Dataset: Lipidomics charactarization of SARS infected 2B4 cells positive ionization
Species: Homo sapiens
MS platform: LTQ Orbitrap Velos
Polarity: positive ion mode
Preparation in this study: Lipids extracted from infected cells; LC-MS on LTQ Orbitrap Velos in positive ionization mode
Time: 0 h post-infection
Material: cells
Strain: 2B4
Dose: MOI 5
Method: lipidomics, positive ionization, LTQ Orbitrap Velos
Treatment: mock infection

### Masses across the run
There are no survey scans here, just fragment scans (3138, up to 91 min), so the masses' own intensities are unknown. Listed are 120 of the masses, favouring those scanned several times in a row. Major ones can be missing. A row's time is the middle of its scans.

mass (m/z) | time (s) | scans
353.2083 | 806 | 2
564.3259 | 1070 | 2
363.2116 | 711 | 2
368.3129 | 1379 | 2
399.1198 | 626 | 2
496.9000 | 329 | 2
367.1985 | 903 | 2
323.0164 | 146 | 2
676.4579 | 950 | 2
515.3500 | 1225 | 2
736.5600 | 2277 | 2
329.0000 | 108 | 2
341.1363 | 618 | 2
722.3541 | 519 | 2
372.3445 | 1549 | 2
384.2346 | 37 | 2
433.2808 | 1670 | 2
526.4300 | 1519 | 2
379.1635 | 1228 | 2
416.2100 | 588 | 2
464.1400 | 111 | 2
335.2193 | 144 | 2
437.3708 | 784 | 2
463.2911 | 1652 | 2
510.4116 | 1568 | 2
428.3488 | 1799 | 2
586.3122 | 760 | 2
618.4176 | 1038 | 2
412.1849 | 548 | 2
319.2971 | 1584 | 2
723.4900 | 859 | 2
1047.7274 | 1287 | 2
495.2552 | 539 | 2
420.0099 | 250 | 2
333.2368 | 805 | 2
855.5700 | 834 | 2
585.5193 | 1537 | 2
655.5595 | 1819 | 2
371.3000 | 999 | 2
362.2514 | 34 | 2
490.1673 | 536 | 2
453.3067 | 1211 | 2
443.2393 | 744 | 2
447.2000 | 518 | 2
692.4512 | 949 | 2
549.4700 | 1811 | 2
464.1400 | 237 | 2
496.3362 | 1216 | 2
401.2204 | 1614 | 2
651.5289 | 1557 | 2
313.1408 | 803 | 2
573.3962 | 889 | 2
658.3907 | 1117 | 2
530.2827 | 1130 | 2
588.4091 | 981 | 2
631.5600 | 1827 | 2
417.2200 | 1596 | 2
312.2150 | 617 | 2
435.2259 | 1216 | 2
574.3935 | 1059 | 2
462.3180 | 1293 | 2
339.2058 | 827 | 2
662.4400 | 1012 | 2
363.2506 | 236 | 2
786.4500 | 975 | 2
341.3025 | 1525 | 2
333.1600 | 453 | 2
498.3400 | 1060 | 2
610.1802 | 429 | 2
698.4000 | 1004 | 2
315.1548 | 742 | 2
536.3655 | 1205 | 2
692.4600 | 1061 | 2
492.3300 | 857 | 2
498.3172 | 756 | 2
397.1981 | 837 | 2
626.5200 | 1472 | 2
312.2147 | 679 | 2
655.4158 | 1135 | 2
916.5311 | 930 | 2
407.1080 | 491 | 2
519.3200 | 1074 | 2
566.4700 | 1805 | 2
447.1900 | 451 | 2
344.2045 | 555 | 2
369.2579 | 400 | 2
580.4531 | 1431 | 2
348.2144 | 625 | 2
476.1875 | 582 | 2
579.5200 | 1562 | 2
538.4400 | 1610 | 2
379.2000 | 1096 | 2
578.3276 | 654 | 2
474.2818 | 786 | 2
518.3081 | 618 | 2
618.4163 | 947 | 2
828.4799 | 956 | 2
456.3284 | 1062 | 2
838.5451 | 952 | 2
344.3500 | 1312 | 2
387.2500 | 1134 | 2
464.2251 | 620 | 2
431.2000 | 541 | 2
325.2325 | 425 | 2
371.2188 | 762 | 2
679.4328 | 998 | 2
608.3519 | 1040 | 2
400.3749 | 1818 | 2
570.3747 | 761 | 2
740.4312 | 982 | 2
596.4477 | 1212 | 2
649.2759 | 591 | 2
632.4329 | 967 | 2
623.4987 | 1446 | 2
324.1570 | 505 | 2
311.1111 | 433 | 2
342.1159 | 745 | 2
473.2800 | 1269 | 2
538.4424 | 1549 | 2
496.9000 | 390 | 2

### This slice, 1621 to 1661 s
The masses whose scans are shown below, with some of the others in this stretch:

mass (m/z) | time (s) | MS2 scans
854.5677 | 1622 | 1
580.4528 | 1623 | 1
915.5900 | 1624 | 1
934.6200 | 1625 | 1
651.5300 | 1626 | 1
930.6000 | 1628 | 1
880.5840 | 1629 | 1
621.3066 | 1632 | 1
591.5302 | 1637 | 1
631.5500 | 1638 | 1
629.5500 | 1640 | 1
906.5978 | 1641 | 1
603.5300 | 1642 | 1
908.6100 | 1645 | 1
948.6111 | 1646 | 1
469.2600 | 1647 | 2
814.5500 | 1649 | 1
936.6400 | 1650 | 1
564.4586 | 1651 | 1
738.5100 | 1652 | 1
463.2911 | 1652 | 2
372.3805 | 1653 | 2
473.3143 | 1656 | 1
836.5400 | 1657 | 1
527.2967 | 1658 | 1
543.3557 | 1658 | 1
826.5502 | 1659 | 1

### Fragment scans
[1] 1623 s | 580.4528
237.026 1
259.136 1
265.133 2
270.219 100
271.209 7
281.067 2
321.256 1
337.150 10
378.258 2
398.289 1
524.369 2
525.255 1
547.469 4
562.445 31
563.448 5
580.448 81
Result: Ranked ion formulas (unconfirmed): C34H62NO6+, score 0.94. If right, neutral C34H61NO6, [M+H]+. If C34H62NO6+: assigned ions: 562.445 C34H60NO5+, 270.219 C19H28N+.

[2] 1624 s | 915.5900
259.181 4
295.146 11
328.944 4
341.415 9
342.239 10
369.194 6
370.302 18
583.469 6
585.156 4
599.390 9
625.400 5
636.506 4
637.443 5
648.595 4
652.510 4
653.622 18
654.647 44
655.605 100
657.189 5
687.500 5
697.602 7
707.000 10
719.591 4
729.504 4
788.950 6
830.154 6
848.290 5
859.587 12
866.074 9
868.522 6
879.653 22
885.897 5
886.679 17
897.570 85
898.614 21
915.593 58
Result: Best ion formula, uncertain: C49H88O13P+. This scan alone may not settle the call.

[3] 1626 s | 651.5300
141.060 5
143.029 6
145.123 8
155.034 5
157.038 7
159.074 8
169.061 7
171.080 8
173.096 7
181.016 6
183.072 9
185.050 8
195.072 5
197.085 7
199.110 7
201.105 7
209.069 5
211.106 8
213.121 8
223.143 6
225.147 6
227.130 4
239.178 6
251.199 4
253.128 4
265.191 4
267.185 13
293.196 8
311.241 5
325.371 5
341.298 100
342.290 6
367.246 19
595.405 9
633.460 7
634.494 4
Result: The ion is C43H71O4+. This scan alone may not settle the call. Much of the strong signal is not assigned to this ion.

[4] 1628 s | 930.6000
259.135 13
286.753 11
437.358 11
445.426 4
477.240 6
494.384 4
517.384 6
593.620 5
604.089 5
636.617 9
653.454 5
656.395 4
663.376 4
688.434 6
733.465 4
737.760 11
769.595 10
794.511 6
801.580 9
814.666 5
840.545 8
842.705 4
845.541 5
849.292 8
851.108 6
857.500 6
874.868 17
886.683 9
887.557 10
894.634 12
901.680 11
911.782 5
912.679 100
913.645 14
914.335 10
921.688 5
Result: Best ion formula, uncertain: C49H89NO13P+. Much of the strong signal is not assigned to this ion.

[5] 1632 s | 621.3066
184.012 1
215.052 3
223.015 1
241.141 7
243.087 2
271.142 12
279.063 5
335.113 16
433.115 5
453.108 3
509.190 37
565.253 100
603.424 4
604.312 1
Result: The ion is C33H51O7P2+. This scan alone may not settle the call.

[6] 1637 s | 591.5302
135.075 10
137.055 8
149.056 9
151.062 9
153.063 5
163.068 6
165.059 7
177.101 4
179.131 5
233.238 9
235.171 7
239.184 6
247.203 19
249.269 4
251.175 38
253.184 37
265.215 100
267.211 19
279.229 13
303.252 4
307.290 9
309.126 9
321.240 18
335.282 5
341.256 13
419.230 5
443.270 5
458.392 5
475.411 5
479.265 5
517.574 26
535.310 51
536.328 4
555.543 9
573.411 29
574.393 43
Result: The ion is C38H71O4+.

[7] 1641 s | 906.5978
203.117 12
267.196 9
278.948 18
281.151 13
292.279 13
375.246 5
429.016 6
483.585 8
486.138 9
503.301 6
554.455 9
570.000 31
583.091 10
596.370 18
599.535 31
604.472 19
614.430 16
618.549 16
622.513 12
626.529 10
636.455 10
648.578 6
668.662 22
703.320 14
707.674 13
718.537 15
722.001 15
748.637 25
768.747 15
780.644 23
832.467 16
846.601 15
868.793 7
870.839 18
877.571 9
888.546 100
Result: Best ion formula, uncertain: C47H89NO13P+. Another ion of the same compound would help confirm this.

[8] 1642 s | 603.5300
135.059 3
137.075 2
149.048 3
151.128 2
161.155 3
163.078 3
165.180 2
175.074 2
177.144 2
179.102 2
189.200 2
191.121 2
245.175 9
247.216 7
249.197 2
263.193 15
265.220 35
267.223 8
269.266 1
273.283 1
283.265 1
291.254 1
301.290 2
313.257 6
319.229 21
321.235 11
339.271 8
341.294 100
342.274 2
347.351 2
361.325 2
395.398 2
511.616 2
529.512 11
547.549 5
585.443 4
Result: Best ion formula, uncertain: C39H71O4+. This scan alone may not settle the call. Much of the strong signal is not assigned to this ion.

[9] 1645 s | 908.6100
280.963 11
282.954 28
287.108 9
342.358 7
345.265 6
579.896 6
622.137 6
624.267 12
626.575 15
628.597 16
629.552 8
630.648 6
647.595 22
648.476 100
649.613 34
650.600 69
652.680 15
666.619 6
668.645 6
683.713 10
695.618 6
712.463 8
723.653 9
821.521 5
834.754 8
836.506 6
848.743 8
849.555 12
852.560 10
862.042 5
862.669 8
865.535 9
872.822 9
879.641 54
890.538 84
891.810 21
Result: Best ion formula, uncertain: C47H91NO13P+. Another ion of the same compound would help confirm this.

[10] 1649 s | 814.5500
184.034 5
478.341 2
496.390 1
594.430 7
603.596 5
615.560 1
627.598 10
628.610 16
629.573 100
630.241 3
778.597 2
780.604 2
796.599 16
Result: Likely the lipid PS 36:0 (C42H82NO10P, [M+Na]+). Another ion of the same compound would help confirm this.
Annotated peaks: 627.598 C41H80NaO2+

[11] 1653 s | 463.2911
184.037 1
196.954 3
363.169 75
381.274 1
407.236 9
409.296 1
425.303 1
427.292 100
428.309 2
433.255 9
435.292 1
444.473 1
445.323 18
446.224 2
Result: Ranked ion formulas (unconfirmed): C29H39N2O3+, score 0.18.

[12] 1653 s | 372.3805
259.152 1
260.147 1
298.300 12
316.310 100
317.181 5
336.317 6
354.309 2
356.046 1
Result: The ion is C23H50NO2+. This scan alone may not settle the call. Much of the strong signal is not assigned to this ion.

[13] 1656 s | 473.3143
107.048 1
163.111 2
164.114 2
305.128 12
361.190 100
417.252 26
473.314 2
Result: Best ion formula, uncertain: C29H46O3P+.
Annotated peaks: 305.128 C17H22O3P+ | 361.190 C21H30O3P+ | 417.252 C25H38O3P+ | 473.314 precursor

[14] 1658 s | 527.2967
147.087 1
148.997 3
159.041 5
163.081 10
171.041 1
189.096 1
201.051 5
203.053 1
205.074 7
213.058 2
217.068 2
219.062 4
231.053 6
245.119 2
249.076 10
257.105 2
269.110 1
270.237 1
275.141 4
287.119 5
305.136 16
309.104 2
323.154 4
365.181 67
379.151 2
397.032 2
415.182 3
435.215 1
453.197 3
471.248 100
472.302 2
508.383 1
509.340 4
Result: Best ion formula, uncertain: C31H43O7+. This scan alone may not settle the call. Much of the strong signal is not assigned to this ion.

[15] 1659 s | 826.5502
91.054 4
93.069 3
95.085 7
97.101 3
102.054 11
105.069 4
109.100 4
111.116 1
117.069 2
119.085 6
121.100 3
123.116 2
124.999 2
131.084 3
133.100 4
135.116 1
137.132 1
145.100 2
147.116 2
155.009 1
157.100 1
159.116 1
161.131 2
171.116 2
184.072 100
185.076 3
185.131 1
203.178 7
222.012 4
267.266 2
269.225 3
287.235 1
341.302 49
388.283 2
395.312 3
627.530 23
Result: Ion C45H81NO10P+, likely [M+H]+ of C45H80NO10P; structure open. This scan alone may not settle the call.
Annotated peaks: 91.054 C7H7+ | 95.085 C7H11+ | 102.054 C4H8NO2+ | 109.100 C8H13+ | 119.085 C9H11+ | 184.072 C5H15NO4P+ | 203.178 C15H23+ | 341.302 C21H41O3+ | 627.530 C41H71O4+
Candidates for C45H80NO10P [M+H]+, with the chance of each: CCCCCC=CCC=CCC=CCC=CCCCC(=O)OC(COC(=O)CCCCCCCCCCCCCCCCC)COP(=O)(O)OCCNCC(=O)O 20% | something else 80%

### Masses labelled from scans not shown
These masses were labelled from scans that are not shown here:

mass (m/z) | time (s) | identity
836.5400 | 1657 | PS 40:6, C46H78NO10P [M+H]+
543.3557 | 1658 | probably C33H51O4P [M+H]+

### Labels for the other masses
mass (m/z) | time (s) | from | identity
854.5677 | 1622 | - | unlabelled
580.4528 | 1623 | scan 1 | unlabelled
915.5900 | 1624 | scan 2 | tentatively C49H88O13P+
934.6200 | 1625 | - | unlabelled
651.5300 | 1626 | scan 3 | probably C43H71O4+ (the spectrum may be mixed)
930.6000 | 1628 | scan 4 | tentatively C49H89NO13P+ (the spectrum may be mixed)
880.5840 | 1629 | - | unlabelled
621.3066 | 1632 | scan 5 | probably C33H51O7P2+
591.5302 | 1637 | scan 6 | probably C38H71O4+
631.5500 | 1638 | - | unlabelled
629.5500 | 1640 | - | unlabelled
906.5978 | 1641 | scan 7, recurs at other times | tentatively C47H89NO13P+ (perhaps background, or a peak's tail)
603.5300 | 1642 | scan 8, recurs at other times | tentatively C39H71O4+ (the spectrum may be mixed) (perhaps background, or a peak's tail)
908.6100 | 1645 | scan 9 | tentatively C47H91NO13P+
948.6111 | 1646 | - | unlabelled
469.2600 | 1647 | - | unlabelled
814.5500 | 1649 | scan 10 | likely PS 36:0, C42H82NO10P [M+Na]+
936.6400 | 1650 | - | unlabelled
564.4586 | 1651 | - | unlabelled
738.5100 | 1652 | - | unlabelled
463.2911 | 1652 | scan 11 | unlabelled
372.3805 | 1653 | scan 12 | probably C23H50NO2+ (the spectrum may be mixed)
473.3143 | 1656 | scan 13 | tentatively C29H46O3P+
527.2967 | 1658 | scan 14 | tentatively C31H43O7+ (the spectrum may be mixed)
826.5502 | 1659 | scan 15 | probably C45H80NO10P [M+H]+